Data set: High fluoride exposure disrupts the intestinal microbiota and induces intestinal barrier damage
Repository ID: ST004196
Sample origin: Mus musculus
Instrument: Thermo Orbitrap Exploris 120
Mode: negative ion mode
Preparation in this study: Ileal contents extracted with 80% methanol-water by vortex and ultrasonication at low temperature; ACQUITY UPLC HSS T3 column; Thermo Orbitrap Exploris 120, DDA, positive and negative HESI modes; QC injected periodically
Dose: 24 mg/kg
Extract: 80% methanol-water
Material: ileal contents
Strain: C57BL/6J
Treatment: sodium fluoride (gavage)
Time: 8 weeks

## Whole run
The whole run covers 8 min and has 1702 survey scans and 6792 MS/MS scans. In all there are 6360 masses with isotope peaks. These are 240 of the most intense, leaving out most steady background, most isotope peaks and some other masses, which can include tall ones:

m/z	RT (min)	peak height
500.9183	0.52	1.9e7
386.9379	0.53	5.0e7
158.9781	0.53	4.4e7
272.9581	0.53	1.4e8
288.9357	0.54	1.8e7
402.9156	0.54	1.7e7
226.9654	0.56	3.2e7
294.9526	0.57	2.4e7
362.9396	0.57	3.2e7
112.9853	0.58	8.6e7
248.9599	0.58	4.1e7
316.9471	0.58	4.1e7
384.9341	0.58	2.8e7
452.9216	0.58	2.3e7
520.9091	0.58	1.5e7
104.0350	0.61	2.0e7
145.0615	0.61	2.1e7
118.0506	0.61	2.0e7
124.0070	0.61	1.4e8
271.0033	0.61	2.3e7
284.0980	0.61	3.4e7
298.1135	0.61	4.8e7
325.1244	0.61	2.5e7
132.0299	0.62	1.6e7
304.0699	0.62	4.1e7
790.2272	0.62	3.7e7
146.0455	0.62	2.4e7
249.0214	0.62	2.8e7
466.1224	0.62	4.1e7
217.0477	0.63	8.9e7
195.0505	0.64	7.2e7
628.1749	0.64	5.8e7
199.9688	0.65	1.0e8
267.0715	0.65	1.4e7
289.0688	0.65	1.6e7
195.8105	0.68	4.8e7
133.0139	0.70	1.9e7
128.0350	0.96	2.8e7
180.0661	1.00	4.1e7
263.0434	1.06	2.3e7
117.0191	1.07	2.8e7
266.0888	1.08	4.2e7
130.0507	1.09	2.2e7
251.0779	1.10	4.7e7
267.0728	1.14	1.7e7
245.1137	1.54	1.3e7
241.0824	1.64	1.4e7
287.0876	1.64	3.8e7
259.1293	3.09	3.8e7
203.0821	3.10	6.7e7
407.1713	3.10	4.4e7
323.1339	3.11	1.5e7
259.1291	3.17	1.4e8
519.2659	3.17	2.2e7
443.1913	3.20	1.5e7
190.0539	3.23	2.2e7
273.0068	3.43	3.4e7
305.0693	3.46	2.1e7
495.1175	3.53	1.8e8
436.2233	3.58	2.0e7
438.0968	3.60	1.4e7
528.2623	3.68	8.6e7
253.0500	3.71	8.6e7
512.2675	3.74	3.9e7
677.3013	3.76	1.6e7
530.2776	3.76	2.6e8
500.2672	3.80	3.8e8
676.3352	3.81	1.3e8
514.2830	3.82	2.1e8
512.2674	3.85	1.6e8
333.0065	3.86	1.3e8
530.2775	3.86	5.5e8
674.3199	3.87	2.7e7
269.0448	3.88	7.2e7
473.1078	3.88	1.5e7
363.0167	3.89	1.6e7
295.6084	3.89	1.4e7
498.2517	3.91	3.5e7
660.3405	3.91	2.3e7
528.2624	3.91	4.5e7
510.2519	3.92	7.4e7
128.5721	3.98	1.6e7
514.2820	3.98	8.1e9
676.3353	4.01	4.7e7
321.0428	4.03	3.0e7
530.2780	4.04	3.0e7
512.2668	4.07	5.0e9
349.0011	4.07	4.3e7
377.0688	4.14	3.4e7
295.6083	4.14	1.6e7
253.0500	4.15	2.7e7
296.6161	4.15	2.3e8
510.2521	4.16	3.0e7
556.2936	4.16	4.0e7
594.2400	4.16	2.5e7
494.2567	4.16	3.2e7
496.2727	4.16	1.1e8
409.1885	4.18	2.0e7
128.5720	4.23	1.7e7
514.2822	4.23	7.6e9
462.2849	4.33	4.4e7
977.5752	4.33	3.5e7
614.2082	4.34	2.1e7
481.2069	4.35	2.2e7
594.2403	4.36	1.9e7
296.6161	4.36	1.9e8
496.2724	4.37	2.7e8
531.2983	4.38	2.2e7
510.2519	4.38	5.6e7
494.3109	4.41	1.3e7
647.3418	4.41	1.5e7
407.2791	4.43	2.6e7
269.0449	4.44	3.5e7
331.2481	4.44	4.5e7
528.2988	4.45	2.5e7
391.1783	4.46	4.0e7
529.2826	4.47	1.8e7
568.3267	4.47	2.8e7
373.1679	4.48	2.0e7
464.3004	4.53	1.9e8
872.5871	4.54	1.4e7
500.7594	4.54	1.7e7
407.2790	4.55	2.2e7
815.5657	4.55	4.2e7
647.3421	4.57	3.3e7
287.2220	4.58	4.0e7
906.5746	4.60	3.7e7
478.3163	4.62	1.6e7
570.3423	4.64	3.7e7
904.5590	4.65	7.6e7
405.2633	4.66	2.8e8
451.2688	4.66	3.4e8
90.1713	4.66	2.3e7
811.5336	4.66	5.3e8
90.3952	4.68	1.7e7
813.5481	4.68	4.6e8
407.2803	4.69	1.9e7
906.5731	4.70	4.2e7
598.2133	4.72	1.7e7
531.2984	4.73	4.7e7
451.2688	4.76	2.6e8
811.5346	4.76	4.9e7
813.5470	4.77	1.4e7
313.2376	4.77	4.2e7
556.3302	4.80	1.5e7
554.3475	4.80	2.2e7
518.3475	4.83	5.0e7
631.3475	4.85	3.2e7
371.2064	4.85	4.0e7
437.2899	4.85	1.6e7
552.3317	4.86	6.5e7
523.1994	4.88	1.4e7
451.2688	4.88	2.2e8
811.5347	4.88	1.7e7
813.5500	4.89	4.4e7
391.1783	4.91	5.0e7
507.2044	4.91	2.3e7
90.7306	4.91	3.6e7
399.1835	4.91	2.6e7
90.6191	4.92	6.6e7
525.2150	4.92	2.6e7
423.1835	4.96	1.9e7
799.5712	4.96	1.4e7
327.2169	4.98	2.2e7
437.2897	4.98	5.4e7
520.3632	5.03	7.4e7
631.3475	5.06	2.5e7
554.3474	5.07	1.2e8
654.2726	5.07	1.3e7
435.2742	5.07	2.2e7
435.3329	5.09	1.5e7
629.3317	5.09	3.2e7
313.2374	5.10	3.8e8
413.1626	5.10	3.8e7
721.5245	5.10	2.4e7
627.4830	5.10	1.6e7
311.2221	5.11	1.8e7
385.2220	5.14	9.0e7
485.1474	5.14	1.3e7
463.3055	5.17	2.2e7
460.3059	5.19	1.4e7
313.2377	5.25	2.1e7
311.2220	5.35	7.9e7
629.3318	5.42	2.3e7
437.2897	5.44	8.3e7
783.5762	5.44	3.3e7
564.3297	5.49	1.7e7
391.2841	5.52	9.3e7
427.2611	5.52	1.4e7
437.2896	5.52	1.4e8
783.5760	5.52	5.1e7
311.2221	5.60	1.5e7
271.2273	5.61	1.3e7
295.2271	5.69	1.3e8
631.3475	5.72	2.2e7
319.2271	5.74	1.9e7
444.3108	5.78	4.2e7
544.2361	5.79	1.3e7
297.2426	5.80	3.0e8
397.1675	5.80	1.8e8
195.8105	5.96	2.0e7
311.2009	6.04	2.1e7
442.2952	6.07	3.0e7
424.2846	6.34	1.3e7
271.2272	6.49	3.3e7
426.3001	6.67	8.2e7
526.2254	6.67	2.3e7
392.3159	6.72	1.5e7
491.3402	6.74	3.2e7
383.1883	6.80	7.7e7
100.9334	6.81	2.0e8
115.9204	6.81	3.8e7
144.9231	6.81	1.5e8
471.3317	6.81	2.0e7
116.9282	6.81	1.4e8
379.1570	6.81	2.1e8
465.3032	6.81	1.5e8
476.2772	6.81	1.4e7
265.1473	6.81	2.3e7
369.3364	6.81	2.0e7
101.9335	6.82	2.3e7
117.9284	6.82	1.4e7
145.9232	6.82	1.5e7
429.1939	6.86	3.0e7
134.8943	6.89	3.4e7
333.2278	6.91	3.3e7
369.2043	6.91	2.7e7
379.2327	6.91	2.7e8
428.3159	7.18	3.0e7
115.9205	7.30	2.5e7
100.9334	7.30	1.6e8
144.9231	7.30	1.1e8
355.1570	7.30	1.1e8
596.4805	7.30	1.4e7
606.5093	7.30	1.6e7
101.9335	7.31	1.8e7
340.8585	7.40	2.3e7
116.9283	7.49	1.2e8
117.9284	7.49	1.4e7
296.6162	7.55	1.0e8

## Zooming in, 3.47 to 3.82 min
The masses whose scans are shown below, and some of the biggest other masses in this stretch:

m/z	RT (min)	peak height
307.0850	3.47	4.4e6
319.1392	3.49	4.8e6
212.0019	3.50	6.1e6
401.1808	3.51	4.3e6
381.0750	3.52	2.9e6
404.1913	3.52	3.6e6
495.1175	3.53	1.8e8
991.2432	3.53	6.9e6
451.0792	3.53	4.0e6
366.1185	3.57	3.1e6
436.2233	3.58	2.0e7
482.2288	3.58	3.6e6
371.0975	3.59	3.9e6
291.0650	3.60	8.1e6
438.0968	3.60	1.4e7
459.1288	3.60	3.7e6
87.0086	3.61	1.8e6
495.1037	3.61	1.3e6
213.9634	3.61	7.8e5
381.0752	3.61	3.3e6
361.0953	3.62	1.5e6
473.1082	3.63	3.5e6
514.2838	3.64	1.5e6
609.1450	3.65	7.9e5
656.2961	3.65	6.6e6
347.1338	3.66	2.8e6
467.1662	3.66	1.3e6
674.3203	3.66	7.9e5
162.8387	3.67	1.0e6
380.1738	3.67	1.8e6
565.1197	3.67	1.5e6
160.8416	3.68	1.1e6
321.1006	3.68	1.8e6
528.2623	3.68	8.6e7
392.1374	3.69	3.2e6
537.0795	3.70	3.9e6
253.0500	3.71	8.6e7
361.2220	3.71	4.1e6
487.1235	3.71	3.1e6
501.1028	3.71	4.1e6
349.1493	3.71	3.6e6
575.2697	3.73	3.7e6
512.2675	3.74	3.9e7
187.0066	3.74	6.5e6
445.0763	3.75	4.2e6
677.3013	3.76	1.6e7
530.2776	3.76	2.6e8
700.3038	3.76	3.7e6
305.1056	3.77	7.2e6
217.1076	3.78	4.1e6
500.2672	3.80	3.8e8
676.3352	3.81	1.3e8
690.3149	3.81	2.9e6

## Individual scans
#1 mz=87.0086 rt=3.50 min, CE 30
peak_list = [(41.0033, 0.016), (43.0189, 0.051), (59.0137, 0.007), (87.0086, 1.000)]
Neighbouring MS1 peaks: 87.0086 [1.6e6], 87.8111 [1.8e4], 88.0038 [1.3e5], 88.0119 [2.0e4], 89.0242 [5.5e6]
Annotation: Composition C3H3O3-; not identified further. (p = 1.00).
Assigned peaks: m/z 41.0033 C2HO- (CH2O2 lost) | m/z 43.0189 C2H3O- (CO2 lost) | m/z 59.0137 C2H3O2- (CO lost) | m/z 87.0086 C3H3O3- precursor

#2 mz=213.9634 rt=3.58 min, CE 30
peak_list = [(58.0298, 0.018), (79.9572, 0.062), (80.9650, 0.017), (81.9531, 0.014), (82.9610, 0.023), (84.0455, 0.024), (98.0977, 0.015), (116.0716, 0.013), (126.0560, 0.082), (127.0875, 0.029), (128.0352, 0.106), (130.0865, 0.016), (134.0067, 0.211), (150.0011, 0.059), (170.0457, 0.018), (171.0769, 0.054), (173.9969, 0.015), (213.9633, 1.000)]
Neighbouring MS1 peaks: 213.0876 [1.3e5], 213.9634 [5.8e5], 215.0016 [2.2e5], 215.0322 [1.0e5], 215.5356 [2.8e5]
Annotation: [M-H]- of C7H5NO3S2; a weak lead is 2-Benzothiazolesulfonic acid, O=S(=O)(O)c1nc2ccccc2s1 or something close to it. (p = 0.53).
Assigned peaks: m/z 134.0067 C7H4NS- (SO3 lost) | m/z 150.0011 C7H4NOS- (O2S lost) | m/z 213.9633 C7H4NO3S2- precursor
Ranked candidates for C7H5NO3S2 [M-H]-: 2-Benzothiazolesulfonic acid, O=S(=O)(O)c1nc2ccccc2s1 (0.47) | 4-isothiocyanatobenzenesulfonic acid, O=S(=O)(O)c1ccc(N=C=S)cc1 (0.03) | something else (0.50)

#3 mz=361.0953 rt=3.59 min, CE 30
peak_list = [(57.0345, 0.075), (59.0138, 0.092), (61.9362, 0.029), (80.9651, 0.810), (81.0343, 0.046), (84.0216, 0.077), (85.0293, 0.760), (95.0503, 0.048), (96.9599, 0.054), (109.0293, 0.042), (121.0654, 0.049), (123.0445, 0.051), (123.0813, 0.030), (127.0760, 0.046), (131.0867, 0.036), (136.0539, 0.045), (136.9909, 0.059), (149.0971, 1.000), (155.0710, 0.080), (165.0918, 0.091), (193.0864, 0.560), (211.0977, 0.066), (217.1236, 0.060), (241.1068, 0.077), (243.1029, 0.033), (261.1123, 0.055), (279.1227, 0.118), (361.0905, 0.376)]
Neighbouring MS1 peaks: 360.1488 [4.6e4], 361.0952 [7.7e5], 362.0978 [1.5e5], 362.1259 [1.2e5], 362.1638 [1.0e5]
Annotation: Candidate ion formulas, none certain: C15H21O8S- 0.85. Assuming C15H21O8S-: fragments: 279.1227 C15H19O5-, 261.1123 C15H17O4-, 241.1068 C12H17O5-, 217.1236 C14H17O2-, 211.0977 C11H15O4-, 193.0864 C11H13O3-, 165.0918 C10H13O2-, 155.0710 C8H11O3-, 149.0971 C10H13O-, 136.9909 C3H5O4S-, 127.0760 C7H11O2-, 123.0445 C7H7O2-, 121.0654 C8H9O-, 109.0293 C6H5O2-, 96.9599 HO4S-, 95.0503 C6H7O-, 85.0293 C4H5O2-, 81.0343 C5H5O-, 80.9651 HO3S-, 59.0138 C2H3O2-, 57.0345 C3H5O-.

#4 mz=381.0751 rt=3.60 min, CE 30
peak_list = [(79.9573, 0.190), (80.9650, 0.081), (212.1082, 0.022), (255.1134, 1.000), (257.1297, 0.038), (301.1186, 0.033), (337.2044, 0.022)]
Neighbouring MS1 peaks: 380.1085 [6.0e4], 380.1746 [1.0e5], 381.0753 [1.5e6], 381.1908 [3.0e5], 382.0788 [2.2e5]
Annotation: Candidate ion formulas, none certain: C16H17N2O7S- 0.86. The first would be C16H18N2O7S as [M-H]-. Assuming C16H17N2O7S-: fragment formulas: 255.1134 C15H15N2O2-, 80.9650 HO3S-.

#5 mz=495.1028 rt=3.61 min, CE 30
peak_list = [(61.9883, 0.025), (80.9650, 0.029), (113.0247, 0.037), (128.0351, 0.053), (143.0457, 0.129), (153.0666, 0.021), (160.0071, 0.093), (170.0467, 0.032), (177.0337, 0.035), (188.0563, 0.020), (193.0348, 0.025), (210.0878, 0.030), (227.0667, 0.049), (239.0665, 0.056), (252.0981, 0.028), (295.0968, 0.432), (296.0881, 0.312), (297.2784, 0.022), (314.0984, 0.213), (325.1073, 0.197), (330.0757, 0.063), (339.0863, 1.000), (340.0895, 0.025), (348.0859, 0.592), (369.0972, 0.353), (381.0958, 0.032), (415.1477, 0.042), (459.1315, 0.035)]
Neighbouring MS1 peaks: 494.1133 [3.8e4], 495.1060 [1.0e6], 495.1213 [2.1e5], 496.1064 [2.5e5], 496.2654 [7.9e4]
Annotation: Small ions: 143.0457 C5H7N2O3-, 128.0351 C5H6NO3-.

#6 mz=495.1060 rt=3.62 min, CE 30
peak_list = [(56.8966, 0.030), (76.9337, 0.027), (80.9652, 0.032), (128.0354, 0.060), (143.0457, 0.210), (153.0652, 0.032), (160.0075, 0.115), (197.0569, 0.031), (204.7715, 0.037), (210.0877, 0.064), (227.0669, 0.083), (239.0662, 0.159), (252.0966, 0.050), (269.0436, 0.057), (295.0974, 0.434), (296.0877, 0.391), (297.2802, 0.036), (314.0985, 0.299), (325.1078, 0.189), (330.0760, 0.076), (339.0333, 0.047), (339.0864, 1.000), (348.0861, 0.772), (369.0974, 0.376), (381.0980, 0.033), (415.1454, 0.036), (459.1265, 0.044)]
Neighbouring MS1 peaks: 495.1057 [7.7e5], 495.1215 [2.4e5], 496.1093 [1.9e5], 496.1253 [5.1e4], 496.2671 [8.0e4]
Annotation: Likely formula C23H24O10 ([M+Cl]-, ion C23H24ClO10-). This ion alone may not settle the call. (p = 0.82).
Assigned peaks: m/z 160.0075 C10H5Cl-• | m/z 269.0436 C9H14ClO7- | m/z 295.0974 C18H15O4- | m/z 325.1078 C19H17O5- (C4H7ClO5 lost) | m/z 339.0864 C19H15O6- (C4H9ClO4 lost) | m/z 369.0974 C20H17O7- (C3H7ClO3 lost)

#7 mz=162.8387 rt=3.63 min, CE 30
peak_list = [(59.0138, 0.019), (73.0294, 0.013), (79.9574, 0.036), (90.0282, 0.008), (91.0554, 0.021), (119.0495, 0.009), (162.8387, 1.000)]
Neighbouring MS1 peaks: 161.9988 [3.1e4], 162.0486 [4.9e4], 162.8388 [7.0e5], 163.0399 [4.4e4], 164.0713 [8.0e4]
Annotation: No annotation.

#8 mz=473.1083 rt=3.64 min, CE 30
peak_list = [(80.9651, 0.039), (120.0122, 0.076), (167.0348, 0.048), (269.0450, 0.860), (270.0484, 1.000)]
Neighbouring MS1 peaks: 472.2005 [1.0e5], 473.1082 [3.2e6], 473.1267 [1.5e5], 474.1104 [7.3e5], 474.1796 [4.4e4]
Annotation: No confident match or formula.

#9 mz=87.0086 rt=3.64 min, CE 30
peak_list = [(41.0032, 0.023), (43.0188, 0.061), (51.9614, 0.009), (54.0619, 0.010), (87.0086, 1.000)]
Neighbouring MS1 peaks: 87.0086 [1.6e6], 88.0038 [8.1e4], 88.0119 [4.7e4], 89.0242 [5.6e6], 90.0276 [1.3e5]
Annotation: Composition C3H3O3-; not identified further. (p = 1.00).
Assigned peaks: m/z 41.0032 C2HO- (CH2O2 lost) | m/z 43.0188 C2H3O- (CO2 lost) | m/z 87.0086 C3H3O3- precursor

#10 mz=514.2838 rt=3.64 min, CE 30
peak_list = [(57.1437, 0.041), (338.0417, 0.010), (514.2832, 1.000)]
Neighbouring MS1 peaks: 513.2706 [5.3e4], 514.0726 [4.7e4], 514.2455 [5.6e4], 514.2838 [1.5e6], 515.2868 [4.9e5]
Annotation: Tentative composition C26H44NO7S-. This scan alone may not settle the call.

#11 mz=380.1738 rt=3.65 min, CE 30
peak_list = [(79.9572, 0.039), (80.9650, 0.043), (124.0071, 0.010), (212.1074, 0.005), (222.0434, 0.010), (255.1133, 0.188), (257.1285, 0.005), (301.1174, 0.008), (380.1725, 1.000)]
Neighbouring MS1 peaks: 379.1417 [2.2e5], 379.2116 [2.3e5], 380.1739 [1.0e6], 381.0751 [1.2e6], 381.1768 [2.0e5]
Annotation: Candidate ion formulas, none certain: C16H30NO7S- 0.66; C18H27N3O4P- 0.14. The first would be C16H31NO7S as [M-H]-. Assuming C16H30NO7S-: fragments: 222.0434 C7H12NO5S-, 124.0071 C2H6NO3S-, 80.9650 HO3S-.

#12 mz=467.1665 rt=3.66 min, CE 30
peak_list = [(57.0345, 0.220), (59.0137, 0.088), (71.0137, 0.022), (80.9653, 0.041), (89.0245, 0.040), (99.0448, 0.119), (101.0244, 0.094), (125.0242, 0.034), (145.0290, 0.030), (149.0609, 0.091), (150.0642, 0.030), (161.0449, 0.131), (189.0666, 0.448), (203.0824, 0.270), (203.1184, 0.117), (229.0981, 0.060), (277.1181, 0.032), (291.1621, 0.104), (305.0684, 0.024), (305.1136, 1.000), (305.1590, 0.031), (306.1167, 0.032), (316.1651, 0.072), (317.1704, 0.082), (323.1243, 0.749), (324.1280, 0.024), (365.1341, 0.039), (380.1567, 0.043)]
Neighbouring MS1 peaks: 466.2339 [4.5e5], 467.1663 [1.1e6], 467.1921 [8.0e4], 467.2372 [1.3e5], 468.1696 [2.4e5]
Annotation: Candidate ion formulas, none certain: C21H27N2O10- 0.48. Precursor loses C6H10O5 to 305.1136. Small ions: 161.0449 C6H9O5-, 101.0244 C4H5O3-, 99.0448 C5H7O2-, 59.0137 C2H3O2-, 57.0345 C3H5O-.

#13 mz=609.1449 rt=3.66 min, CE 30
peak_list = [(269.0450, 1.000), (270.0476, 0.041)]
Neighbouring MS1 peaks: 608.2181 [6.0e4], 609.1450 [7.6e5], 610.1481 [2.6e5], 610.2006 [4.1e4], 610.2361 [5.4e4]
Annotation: Composition C27H29O16-; not identified further. (p = 0.99).
Assigned peaks: m/z 269.0450 C15H9O5-

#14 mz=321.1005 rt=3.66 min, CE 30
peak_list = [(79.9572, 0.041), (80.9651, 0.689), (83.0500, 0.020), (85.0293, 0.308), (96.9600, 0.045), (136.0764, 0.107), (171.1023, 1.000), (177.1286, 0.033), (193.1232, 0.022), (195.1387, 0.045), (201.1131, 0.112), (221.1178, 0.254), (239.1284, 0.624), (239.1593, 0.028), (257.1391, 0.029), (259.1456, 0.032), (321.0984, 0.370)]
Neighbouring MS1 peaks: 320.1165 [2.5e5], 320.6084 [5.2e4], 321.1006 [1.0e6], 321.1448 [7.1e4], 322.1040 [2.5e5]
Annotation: Likely formula C13H22O7S ([M-H]-, ion C13H21O7S-). (p = 0.87).
Assigned peaks: m/z 80.9651 HO3S- | m/z 85.0293 C4H5O2- | m/z 96.9600 HO4S- | m/z 171.1023 C9H15O3- (C4H6O4S lost) | m/z 195.1387 C12H19O2- (CH2O5S lost) | m/z 201.1131 C10H17O4- (C3H4O3S lost) | m/z 221.1178 C13H17O3- | m/z 239.1284 C13H19O4- (H2O3S lost) | m/z 321.0984 C13H21O7S- precursor

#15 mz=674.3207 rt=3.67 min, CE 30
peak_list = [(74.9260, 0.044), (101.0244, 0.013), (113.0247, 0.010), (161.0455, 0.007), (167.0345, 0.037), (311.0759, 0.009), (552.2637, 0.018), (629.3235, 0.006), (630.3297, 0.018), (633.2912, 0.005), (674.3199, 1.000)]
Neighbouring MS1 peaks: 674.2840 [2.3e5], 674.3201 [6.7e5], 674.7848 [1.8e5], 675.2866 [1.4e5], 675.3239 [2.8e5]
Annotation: Small ions: 161.0455 C6H9O5-, 101.0244 C4H5O3-. Often a marker: 161.0455 (hexose fragment); isomers are possible.

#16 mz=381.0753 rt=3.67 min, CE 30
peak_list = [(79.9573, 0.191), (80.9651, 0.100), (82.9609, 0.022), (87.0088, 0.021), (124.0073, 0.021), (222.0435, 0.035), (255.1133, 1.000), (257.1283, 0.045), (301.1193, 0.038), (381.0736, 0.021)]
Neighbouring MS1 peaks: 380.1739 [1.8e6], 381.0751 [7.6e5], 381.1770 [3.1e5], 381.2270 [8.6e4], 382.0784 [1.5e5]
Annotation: Formula C16H18N2O7S ([M-H]-), rings plus double bonds: 9. No structure assigned.
Assigned peaks: m/z 80.9651 HO3S- | m/z 255.1133 C15H15N2O2- (CH2O5S lost) | m/z 257.1283 C15H17N2O2- (CO5S lost) | m/z 381.0736 C16H17N2O7S- precursor

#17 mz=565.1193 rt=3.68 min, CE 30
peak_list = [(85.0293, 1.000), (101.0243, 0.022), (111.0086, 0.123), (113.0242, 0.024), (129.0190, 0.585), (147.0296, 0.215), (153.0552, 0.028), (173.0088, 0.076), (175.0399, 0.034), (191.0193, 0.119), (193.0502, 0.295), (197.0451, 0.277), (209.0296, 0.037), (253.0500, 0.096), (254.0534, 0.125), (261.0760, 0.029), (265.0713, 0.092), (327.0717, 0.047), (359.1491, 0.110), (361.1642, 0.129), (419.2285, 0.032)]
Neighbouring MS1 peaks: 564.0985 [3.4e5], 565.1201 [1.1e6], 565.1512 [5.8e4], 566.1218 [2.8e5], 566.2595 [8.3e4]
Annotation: Likely formula C25H26O15 ([M-H]-, ion C25H25O15-). (p = 0.98).
Assigned peaks: m/z 85.0293 C4H5O2- | m/z 111.0086 C5H3O3- | m/z 129.0190 C5H5O4- | m/z 147.0296 C5H7O5- | m/z 173.0088 C6H5O6- | m/z 191.0193 C6H7O7- | m/z 193.0502 C10H9O4- | m/z 197.0451 C9H9O5- | m/z 253.0500 C15H9O4- | m/z 265.0713 C13H13O6- | m/z 327.0717 C14H15O9-
Ranked candidates for C25H26O15 [M-H]-: COc1cc(C=CC(=O)OC(C(=O)O)C(O)C(O)C(OC(=O)c2cc(OC)c(O)c(OC)c2)C(=O)O)ccc1O (in silico) (0.09) | COc1cc(C=CC(=O)OC(C(O)C(=O)O)C(O)C(OC(=O)c2cc(OC)c(O)c(OC)c2)C(=O)O)ccc1O (in silico) (0.04) | COc1cc(C=CC(=O)OC(C(OC(=O)c2cc(OC)c(O)c(OC)c2)C(=O)O)C(O)C(O)C(=O)O)ccc1O (in silico) (0.03) | something else (0.84)

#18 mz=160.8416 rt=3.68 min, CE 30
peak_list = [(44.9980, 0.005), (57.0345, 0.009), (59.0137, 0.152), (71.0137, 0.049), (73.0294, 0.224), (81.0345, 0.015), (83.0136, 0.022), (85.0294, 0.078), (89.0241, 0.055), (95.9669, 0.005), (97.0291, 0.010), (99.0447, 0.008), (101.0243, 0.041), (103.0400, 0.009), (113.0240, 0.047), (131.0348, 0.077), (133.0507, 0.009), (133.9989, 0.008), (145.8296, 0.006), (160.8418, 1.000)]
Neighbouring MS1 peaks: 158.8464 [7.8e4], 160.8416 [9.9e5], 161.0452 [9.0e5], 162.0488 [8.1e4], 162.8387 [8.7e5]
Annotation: No annotation.

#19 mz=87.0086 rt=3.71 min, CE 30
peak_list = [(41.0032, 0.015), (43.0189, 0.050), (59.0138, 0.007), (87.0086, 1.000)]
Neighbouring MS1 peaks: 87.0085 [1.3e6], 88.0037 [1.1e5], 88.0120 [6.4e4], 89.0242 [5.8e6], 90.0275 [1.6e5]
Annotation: Composition C3H3O3-; not identified further. (p = 1.00).
Assigned peaks: m/z 41.0032 C2HO- (CH2O2 lost) | m/z 43.0189 C2H3O- (CO2 lost) | m/z 59.0138 C2H3O2- (CO lost) | m/z 87.0086 C3H3O3- precursor

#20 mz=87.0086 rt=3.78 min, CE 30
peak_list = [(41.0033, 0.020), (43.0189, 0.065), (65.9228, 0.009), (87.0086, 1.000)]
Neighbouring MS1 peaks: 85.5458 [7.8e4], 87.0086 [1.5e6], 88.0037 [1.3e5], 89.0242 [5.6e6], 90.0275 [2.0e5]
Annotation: Composition C3H3O3-; not identified further. (p = 1.00).
Assigned peaks: m/z 41.0033 C2HO- (CH2O2 lost) | m/z 43.0189 C2H3O- (CO2 lost) | m/z 87.0086 C3H3O3- precursor

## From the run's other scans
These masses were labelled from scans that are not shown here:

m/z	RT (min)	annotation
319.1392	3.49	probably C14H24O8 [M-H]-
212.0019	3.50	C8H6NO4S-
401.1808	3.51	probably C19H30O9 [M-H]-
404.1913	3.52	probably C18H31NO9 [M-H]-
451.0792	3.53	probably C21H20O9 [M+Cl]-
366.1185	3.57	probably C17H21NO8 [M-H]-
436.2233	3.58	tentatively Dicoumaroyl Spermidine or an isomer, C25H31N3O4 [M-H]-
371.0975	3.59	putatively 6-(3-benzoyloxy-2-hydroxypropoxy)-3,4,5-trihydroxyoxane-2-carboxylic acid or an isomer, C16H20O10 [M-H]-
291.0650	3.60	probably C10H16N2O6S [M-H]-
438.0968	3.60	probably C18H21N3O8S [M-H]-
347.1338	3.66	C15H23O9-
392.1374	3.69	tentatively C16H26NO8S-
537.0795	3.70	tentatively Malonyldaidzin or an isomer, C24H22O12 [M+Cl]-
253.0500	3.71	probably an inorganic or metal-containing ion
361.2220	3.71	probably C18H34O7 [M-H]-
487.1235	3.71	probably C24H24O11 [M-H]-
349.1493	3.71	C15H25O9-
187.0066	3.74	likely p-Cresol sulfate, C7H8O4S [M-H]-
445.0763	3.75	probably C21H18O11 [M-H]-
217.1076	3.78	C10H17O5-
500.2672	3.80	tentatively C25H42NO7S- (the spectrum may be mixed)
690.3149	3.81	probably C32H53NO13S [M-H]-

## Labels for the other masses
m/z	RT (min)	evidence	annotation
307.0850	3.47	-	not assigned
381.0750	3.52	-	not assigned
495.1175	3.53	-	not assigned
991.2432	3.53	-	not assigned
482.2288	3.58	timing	probably [M+HCOO]- of the molecule that gives 436.2233 (tentatively Dicoumaroyl Spermidine or an isomer)
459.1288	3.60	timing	probably [M-H]- of the molecule that gives 495.1037 (C23H24O10)
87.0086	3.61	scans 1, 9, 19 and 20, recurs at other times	C3H3O3- (perhaps background, or a peak's tail)
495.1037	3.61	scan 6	probably C23H24O10 [M+Cl]-
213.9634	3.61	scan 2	tentatively 2-Benzothiazolesulfonic acid or an isomer, C7H5NO3S2 [M-H]-, usually a lab contaminant
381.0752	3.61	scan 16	probably C16H18N2O7S [M-H]-
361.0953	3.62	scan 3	not assigned
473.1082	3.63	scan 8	not assigned
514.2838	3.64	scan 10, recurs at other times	tentatively C26H44NO7S- (perhaps background, or a peak's tail)
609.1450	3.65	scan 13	C27H29O16-
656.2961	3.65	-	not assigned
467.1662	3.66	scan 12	not assigned
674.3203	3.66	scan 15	not assigned
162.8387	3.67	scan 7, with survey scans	probably an isotope peak of 160.8416
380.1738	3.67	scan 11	not assigned
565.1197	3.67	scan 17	probably C25H26O15 [M-H]-
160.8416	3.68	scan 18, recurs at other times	not assigned (perhaps background, or a peak's tail)
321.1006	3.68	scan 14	probably C13H22O7S [M-H]-
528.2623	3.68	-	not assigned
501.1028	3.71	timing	probably [M-H]- of the molecule that gives 537.0795 (tentatively Malonyldaidzin or an isomer)
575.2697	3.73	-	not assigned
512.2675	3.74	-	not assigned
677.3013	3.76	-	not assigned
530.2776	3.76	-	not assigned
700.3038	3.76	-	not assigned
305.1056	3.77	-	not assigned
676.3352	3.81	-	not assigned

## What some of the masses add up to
- At 3.58 min, 2 masses probably come from one molecule, tentatively Dicoumaroyl Spermidine or an isomer (C25H31N3O4): 436.2233 [M-H]- and 482.2288 [M+HCOO]-.
- At 3.61 min, 2 masses probably come from one molecule, C23H24O10: 495.1037 [M+Cl]- and 459.1288 [M-H]-.
- At 3.70 min, 2 masses probably come from one molecule, tentatively Malonyldaidzin or an isomer (C24H22O12): 537.0795 [M+Cl]- and 501.1028 [M-H]-.